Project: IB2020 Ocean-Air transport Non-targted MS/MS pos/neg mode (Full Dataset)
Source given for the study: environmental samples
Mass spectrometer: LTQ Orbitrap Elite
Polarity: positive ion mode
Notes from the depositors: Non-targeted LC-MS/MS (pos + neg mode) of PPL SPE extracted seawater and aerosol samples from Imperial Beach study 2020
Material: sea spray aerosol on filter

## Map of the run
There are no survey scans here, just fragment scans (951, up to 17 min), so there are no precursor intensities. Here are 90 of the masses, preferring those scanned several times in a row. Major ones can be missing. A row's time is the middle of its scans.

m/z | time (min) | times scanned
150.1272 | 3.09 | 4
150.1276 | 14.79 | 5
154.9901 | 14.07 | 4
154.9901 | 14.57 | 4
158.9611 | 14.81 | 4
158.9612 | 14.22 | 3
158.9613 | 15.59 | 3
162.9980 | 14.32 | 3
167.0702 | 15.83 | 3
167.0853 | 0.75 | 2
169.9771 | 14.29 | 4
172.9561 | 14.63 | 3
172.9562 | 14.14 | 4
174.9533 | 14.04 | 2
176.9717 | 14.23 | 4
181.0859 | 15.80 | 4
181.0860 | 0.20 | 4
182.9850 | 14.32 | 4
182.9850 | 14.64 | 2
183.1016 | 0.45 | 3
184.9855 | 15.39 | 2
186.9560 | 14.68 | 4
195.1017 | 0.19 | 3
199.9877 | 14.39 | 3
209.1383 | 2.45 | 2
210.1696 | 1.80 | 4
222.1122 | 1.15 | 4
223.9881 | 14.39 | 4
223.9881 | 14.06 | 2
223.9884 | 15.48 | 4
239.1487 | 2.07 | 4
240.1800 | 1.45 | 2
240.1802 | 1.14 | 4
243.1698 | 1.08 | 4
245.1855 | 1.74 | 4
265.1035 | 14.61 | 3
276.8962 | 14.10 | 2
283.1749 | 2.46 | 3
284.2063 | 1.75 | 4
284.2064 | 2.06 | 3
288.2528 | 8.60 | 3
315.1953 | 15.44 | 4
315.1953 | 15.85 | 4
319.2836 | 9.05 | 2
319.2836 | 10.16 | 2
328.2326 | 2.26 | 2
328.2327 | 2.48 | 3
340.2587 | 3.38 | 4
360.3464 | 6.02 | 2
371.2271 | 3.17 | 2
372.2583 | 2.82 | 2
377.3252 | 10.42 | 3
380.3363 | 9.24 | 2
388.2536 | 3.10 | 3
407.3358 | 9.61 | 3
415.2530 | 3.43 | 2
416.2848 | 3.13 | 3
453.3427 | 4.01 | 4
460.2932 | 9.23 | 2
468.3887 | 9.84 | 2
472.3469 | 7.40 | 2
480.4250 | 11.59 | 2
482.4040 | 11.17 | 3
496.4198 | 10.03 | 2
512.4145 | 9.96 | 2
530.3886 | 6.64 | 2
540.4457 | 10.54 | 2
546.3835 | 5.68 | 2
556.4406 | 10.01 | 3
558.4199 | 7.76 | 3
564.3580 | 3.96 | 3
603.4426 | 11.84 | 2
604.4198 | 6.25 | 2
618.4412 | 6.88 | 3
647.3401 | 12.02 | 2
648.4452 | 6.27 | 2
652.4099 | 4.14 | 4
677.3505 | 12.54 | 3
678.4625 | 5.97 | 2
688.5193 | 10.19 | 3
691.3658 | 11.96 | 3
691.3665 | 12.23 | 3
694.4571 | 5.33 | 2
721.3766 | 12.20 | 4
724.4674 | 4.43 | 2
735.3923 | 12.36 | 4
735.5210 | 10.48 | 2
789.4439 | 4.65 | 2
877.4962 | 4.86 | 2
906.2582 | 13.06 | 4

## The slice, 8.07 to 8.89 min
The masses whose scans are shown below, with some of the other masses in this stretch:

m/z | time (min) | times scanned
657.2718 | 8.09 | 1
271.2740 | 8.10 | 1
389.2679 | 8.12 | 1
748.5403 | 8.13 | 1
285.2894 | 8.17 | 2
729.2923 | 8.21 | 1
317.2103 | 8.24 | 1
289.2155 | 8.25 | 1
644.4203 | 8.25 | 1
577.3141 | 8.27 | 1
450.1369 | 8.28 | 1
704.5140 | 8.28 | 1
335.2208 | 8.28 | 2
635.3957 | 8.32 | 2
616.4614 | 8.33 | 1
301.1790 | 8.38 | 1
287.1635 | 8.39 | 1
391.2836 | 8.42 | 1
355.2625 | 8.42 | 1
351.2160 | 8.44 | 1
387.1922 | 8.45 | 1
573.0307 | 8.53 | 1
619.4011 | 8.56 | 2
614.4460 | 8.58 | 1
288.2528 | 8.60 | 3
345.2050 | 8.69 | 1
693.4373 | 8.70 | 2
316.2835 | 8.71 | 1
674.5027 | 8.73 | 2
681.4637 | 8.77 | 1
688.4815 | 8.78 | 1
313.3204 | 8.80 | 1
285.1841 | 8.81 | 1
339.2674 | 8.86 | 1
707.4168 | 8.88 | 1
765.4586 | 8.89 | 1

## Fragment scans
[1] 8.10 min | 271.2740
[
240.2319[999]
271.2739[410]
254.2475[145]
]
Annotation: C16H35N2O+; most likely C16H34N2O as [M+H]+. No structure assigned.
Structure candidates for C16H34N2O [M+H]+, most likely first: N-[3-(methylamino)propyl]dodecanamide, CCCCCCCCCCCC(=O)NCCCNC: 0.52 | other: 0.48
Peak assignments: 240.2319 C15H30NO+ (loss of CH5N) | 254.2475 C16H32NO+ (loss of NH3) | 271.2739 C16H35N2O+ precursor

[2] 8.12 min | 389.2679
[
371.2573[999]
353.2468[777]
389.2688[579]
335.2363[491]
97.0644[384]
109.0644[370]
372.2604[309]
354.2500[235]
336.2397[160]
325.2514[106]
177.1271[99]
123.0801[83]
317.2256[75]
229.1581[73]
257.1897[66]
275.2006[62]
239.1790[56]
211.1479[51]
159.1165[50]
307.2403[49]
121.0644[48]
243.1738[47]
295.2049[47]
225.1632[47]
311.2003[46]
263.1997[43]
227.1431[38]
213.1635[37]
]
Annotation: [M+H]+ of C24H36O4; a weak lead is 12beta-Hydroxy-3-oxochol-4-en-24-oic Acid, CC(CCC(=O)O)C1CCC2C3CCC4=CC(=O)CCC4(C)C3CC(O)C12C or something close to it.
Structure candidates for C24H36O4 [M+H]+, most likely first: 12beta-Hydroxy-3-oxochol-4-en-24-oic Acid, CC(CCC(=O)O)C1CCC2C3CCC4=CC(=O)CCC4(C)C3CC(O)C12C: 0.34 | 6beta-Hydroxy-3-oxochol-4-en-24-oic Acid, CC(CCC(=O)O)C1CCC2C3CC(O)C4=CC(=O)CCC4(C)C3CCC12C: 0.05 | other: 0.61
Peak assignments: 97.0644 C6H9O+ | 109.0644 C7H9O+ | 121.0644 C8H9O+ | 123.0801 C8H11O+ | 159.1165 C12H15+ | 177.1271 C12H17O+ | 211.1479 C16H19+ | 225.1632 C17H21+ | 229.1581 C16H21O+ | 239.1790 C18H23+ | 243.1738 C17H23O+ | 257.1897 C18H25O+ | 263.1997 C17H27O2+ | 275.2006 C18H27O2+ | 295.2049 C21H27O+ | 307.2403 C23H31+ | 311.2003 C21H27O2+ | 317.2256 C24H29+ | 325.2514 C23H33O+ (loss of CH2O2 + H2O) | 335.2363 C24H31O+ (loss of 3 H2O) | 353.2468 C24H33O2+ (loss of 2 H2O) | 371.2573 C24H35O3+ (loss of H2O) | 389.2688 C24H37O4+ precursor

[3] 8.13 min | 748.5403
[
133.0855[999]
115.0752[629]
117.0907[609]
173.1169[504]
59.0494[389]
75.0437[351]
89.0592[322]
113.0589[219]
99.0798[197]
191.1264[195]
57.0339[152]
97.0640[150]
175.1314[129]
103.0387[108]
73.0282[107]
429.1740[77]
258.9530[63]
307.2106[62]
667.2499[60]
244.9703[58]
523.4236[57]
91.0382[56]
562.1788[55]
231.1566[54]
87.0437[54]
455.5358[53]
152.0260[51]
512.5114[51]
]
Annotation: C36H78NO14+; most likely C36H74O14 as [M+NH4]+. No structure assigned.
Structure candidates for C36H74O14 [M+NH4]+, most likely first: CC(O)COC(C)COC(C)COC(C)COC(C)COC(C)COC(C)COC(C)COC(C)COC(C)COC(C)COCC(O)CO (in silico): 0.04 | OCCCOCCCOCCCOCCCOCC(COCCCOCCCOCCCOCCCO)OCCCOCCCOCCCO: 0.03 | CC(O)COC(C)COC(C)COC(C)COC(C)COC(C)COC(C)COC(C)COC(C)COC(C)COC(C)COC(CO)CO (in silico): 0.03 | other: 0.90
Peak assignments: 57.0339 C3H5O+ | 59.0494 C3H7O+ | 73.0282 C3H5O2+ | 75.0437 C3H7O2+ | 87.0437 C4H7O2+ | 89.0592 C4H9O2+ | 91.0382 C3H7O3+ | 97.0640 C6H9O+ | 99.0798 C6H11O+ | 103.0387 C4H7O3+ | 113.0589 C6H9O2+ | 115.0752 C6H11O2+ | 117.0907 C6H13O2+ | 133.0855 C6H13O3+ | 173.1169 C9H17O3+ | 175.1314 C9H19O3+ | 191.1264 C9H19O4+ | 307.2106 C15H31O6+

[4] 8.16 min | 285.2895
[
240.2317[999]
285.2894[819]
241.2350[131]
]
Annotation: C17H37N2O+; most likely C17H36N2O as [M+H]+. No structure assigned.
Structure candidates for C17H36N2O [M+H]+, most likely first: N-[3-(Dimethylamino)propyl]dodecanamide, CCCCCCCCCCCC(=O)NCCCN(C)C: 0.40 | N-[2-(dimethylamino)ethyl]tridecanamide, CCCCCCCCCCCCC(=O)NCCN(C)C: 0.06 | N-[3-(ethylamino)propyl]dodecanamide, CCCCCCCCCCCC(=O)NCCCNCC: 0.05 | other: 0.49
Peak assignments: 240.2317 C15H30NO+ (loss of C2H7N) | 285.2894 C17H37N2O+ precursor

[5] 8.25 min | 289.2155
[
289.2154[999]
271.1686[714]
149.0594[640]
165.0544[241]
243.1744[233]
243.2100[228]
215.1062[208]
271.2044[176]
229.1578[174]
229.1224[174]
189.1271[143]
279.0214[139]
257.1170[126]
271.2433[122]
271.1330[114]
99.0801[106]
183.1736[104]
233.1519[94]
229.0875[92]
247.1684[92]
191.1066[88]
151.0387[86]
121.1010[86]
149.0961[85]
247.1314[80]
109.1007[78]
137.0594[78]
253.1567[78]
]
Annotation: Ion formula probably C19H29O2+.
Peak assignments: 99.0801 C6H11O+ | 109.1007 C8H13+ | 121.1010 C9H13+ | 137.0594 C8H9O2+ | 149.0594 C9H9O2+ | 149.0961 C10H13O+ | 183.1736 C12H23O+ | 189.1271 C13H17O+ | 191.1066 C12H15O2+ (loss of C7H14) | 229.1578 C16H21O+ (loss of C3H8O) | 233.1519 C15H21O2+ (loss of C4H8) | 243.1744 C17H23O+ (loss of C2H6O) | 243.2100 C18H27+ (loss of CH2O2) | 247.1684 C16H23O2+ (loss of C3H6) | 271.2044 C19H27O+ (loss of H2O) | 289.2154 C19H29O2+ precursor

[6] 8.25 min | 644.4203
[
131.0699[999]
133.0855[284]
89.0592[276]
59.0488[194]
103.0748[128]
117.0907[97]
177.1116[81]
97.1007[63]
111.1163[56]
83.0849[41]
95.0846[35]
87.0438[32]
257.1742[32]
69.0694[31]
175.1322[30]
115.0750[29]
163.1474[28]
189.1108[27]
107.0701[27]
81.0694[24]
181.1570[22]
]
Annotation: C30H62NO13+; most likely C30H58O13 as [M+NH4]+. No structure assigned.
Peak assignments: 59.0488 C3H7O+ | 83.0849 C6H11+ | 89.0592 C4H9O2+ | 97.1007 C7H13+ | 103.0748 C5H11O2+ | 111.1163 C8H15+ | 117.0907 C6H13O2+ | 131.0699 C6H11O3+ | 133.0855 C6H13O3+ | 177.1116 C8H17O4+

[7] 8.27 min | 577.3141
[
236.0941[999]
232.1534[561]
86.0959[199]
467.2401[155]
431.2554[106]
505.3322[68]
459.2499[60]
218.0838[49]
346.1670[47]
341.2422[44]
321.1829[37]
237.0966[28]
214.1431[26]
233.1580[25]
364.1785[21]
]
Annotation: Candidate ion formulas, none certain: C27H49N2O9S+ 0.18. Mass differences fit C6H10O4 to 431.2554. Fragments with one fitting formula: 86.0959 C5H12N+.

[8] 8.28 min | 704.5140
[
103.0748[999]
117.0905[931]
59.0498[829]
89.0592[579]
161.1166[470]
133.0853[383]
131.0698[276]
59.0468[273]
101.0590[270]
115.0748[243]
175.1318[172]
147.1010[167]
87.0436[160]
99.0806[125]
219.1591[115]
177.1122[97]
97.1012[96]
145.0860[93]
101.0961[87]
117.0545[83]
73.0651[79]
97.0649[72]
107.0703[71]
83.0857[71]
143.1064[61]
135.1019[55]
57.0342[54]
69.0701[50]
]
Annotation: Ion formula probably C34H74NO13+.
Peak assignments: 57.0342 C3H5O+ | 59.0498 C3H7O+ | 69.0701 C5H9+ | 73.0651 C4H9O+ | 83.0857 C6H11+ | 87.0436 C4H7O2+ | 89.0592 C4H9O2+ | 97.0649 C6H9O+ | 97.1012 C7H13+ | 99.0806 C6H11O+ | 101.0590 C5H9O2+ | 101.0961 C6H13O+ | 103.0748 C5H11O2+ | 107.0703 C4H11O3+ | 115.0748 C6H11O2+ | 117.0545 C5H9O3+ | 117.0905 C6H13O2+ | 131.0698 C6H11O3+ | 133.0853 C6H13O3+ | 135.1019 C6H15O3+ | 143.1064 C8H15O2+ | 145.0860 C7H13O3+ | 147.1010 C7H15O3+ | 161.1166 C8H17O3+ | 175.1318 C9H19O3+ | 177.1122 C8H17O4+ | 219.1591 C11H23O4+

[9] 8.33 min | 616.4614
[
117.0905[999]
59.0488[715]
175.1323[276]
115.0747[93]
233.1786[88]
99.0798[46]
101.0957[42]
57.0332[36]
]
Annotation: [M+NH4]+ of C30H62O11, probably PPG (10), CC(O)COC(C)COC(C)COC(C)COC(C)COC(C)COC(C)COC(C)COC(C)COC(C)CO. Likely class: Organooxygen compounds.
Structure candidates for C30H62O11 [M+NH4]+, most likely first: PPG (10), CC(O)COC(C)COC(C)COC(C)COC(C)COC(C)COC(C)COC(C)COC(C)COC(C)CO: 0.81 | CC(O)COC(C)COC(C)COC(C)COC(C)COCC(C)OCC(C)OCC(C)OCC(C)OCC(C)O: 0.06 | other: 0.13
Peak assignments: 59.0488 C3H7O+ | 99.0798 C6H11O+ | 101.0957 C6H13O+ | 115.0747 C6H11O2+ | 117.0905 C6H13O2+ | 175.1323 C9H19O3+

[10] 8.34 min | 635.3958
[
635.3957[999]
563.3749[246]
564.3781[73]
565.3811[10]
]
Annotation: C30H60NaO12+; most likely C30H60O12 as [M+Na]+. No structure assigned. Another ion of the same compound would help confirm this.
Peak assignments: 563.3749 C27H56NaO10+ (loss of C3H4O2) | 635.3957 C30H60NaO12+ precursor

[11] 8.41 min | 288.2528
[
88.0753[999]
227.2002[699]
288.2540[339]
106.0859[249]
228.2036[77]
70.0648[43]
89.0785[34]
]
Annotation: [M+H]+ of C16H33NO3: Lauryl diethanolamide, CCCCCCCCCCCC(=O)N(CCO)CCO, or an isomer much like it.
Structure candidates for C16H33NO3 [M+H]+, most likely first: Lauryl diethanolamide, CCCCCCCCCCCC(=O)N(CCO)CCO: 0.15 | other: 0.85
Peak assignments: 70.0648 C4H8N+ | 88.0753 C4H10NO+ | 106.0859 C4H12NO2+ | 227.2002 C14H27O2+ (loss of C2H7NO) | 288.2540 C16H34NO3+ precursor

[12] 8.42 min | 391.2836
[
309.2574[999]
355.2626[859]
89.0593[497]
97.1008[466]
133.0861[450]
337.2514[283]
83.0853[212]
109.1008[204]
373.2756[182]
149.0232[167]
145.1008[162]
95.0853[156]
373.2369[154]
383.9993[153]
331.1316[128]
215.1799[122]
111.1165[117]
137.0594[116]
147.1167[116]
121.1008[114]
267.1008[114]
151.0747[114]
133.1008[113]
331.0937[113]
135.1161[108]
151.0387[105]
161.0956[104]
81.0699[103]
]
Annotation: C24H39O4+; most likely C24H38O4 as [M+H]+. No structure assigned.
Peak assignments: 81.0699 C6H9+ | 83.0853 C6H11+ | 95.0853 C7H11+ | 97.1008 C7H13+ | 109.1008 C8H13+ | 111.1165 C8H15+ | 121.1008 C9H13+ | 133.1008 C10H13+ | 135.1161 C10H15+ | 137.0594 C8H9O2+ | 145.1008 C11H13+ | 147.1167 C11H15+ | 149.0232 C8H5O3+ | 151.0387 C8H7O3+ | 151.0747 C9H11O2+ | 161.0956 C11H13O+ | 309.2574 C23H33+ | 337.2514 C24H33O+ (loss of 3 H2O) | 355.2626 C24H35O2+ (loss of 2 H2O)

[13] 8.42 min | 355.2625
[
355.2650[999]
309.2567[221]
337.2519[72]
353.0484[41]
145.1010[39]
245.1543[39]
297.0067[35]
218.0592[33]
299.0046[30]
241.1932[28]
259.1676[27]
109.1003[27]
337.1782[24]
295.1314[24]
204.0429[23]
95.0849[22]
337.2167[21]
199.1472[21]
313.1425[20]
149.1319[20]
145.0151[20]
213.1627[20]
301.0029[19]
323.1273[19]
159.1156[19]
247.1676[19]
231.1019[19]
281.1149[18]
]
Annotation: Elutes with scan 12, and the two masses fit one molecule, C24H38O4, as [M+H]+ there and [M+H-2H2O]+ here. Without that clue: Candidate ion formulas, none certain: C24H35O2+ 0.89. Under C24H35O2+: peaks explained: 337.2519 C24H33O+, 309.2567 C23H33+, 259.1676 C17H23O2+, 247.1676 C16H23O2+, 213.1627 C16H21+, 199.1472 C15H19+, 159.1156 C12H15+, 149.1319 C11H17+, 145.1010 C11H13+, 109.1003 C8H13+, 95.0849 C7H11+. Mass differences fit H2O to 337.2519, CH2O2 to 309.2567.

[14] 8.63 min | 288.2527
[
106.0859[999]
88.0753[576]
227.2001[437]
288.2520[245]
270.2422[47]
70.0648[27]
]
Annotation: [M+H]+, C16H33NO3, CCCCCCCCCCCC(=O)N(CCO)CCO, Lauryl diethanolamide [level 2] The spectrum does not place double bonds or branches.
Peak assignments: 70.0648 C4H8N+ | 88.0753 C4H10NO+ | 106.0859 C4H12NO2+ | 227.2001 C14H27O2+ (loss of C2H7NO) | 270.2422 C16H32NO2+ (loss of H2O) | 288.2520 C16H34NO3+ precursor

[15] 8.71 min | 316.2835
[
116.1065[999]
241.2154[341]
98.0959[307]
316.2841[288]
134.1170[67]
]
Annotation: C18H38NO3+; most likely C18H37NO3 as [M+H]+. No structure assigned. Likely class: Fatty Acyls.
Structure candidates for C18H37NO3 [M+H]+, most likely first: N,N-bis(2-hydroxypropyl)dodecanamide, CCCCCCCCCCCC(=O)N(CC(C)O)CC(C)O: 0.24 | other: 0.76
Peak assignments: 98.0959 C6H12N+ | 116.1065 C6H14NO+ | 134.1170 C6H16NO2+ | 241.2154 C15H29O2+ (loss of C3H9NO) | 316.2841 C18H38NO3+ precursor

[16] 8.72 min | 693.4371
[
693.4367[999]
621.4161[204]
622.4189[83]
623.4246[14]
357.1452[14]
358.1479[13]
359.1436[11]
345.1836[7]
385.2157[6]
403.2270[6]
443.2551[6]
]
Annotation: C33H66NaO13+; most likely C33H66O13 as [M+Na]+. No structure assigned. Another ion of the same compound would help confirm this.
Peak assignments: 621.4161 C30H62NaO11+ (loss of C3H4O2) | 693.4367 C33H66NaO13+ precursor

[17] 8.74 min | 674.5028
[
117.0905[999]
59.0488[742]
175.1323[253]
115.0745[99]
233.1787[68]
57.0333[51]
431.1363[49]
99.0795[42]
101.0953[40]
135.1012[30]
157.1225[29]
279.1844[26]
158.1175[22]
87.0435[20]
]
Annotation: [M+NH4]+ of C33H68O12: PPG (11), CC(O)COC(C)COC(C)COC(C)COC(C)COC(C)COC(C)COC(C)COC(C)COC(C)COC(C)CO.
Structure candidates for C33H68O12 [M+NH4]+, most likely first: PPG (11), CC(O)COC(C)COC(C)COC(C)COC(C)COC(C)COC(C)COC(C)COC(C)COC(C)COC(C)CO: 0.93 | other: 0.07
Peak assignments: 57.0333 C3H5O+ | 59.0488 C3H7O+ | 99.0795 C6H11O+ | 101.0953 C6H13O+ | 115.0745 C6H11O2+ | 117.0905 C6H13O2+ | 175.1323 C9H19O3+

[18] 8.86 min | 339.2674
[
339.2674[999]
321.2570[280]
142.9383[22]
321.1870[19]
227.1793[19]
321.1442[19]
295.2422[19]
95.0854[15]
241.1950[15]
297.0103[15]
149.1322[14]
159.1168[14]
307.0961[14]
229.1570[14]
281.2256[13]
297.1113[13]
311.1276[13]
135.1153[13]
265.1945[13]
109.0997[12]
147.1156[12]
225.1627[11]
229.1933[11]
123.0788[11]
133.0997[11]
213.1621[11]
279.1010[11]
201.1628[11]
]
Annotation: Ion formula probably C24H35O+.
Structure candidates for C24H34O [M+H]+, most likely first: C=C1CCCCC1=CC=C1CCCC2(C)C1CCC2C(C)C=CC=O: 0.14 | CC12CCC3C(CCC4CC(=C5C=CC=C5)CCC43C)C1CCC2O: 0.11 | CC(C=CC1=C(C)CCCC1(C)C)=CC=C1CCCCCC1=CC=O: 0.09 | other: 0.66
Peak assignments: 95.0854 C7H11+ | 147.1156 C11H15+ | 149.1322 C11H17+ | 159.1168 C12H15+ | 225.1627 C17H21+ | 227.1793 C17H23+ | 229.1570 C16H21O+ | 241.1950 C18H25+ (loss of C6H10O) | 265.1945 C20H25+ (loss of C4H10O) | 281.2256 C21H29+ (loss of C3H6O) | 321.2570 C24H33+ (loss of H2O) | 339.2674 C24H35O+ precursor

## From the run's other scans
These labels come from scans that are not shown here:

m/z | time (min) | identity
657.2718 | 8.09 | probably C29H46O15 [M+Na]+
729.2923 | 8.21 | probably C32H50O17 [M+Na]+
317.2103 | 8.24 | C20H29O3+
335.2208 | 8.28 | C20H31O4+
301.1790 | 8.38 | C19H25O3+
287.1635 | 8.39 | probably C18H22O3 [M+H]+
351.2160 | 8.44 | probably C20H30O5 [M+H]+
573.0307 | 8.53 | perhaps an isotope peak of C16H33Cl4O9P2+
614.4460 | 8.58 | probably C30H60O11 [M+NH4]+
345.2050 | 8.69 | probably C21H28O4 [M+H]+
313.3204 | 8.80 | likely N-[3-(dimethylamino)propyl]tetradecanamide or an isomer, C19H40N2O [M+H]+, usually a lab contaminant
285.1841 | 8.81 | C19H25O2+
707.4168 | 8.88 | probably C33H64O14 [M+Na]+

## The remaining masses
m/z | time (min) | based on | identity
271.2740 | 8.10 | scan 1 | probably C16H34N2O [M+H]+
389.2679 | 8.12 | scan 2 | tentatively 12beta-Hydroxy-3-oxochol-4-en-24-oic Acid or an isomer, C24H36O4 [M+H]+
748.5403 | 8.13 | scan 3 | probably C36H74O14 [M+NH4]+
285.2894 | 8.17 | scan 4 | probably C17H36N2O [M+H]+
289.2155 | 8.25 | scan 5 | tentatively C19H29O2+
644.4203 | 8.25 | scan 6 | probably C30H58O13 [M+NH4]+
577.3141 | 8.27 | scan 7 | not assigned
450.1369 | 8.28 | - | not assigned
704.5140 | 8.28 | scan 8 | tentatively C34H74NO13+
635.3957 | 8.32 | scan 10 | probably C30H60O12 [M+Na]+
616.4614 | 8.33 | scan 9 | likely PPG (10), C30H62O11 [M+NH4]+, usually a lab contaminant
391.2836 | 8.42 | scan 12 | probably C24H38O4 [M+H]+
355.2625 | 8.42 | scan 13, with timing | probably [M+H-2H2O]+ of the molecule that gives 391.2836 (C24H38O4)
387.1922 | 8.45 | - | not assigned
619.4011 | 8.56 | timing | probably [M+Na]+ of the molecule that gives 614.4460 (C30H60O11)
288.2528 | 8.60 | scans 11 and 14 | Lauryl diethanolamide or an isomer, C16H33NO3 [M+H]+, usually a lab contaminant
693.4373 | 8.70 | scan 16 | probably C33H66O13 [M+Na]+
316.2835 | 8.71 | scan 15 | probably C18H37NO3 [M+H]+
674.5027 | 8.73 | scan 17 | PPG (11), C33H68O12 [M+NH4]+, usually a lab contaminant
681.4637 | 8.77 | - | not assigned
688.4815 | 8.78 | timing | probably [M+NH4]+ of the molecule that gives 693.4373 (C33H66O13)
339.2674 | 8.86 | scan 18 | tentatively C24H35O+
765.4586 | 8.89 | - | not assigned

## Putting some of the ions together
- At 8.42 min, 2 masses probably come from one molecule, C24H38O4: 391.2836 [M+H]+ and 355.2625 [M+H-2H2O]+.
- At 8.58 min, 2 masses probably come from one molecule, C30H60O11: 614.4460 [M+NH4]+ and 619.4011 [M+Na]+.
- At 8.70 min, 2 masses probably come from one molecule, C33H66O13: 693.4373 [M+Na]+ and 688.4815 [M+NH4]+.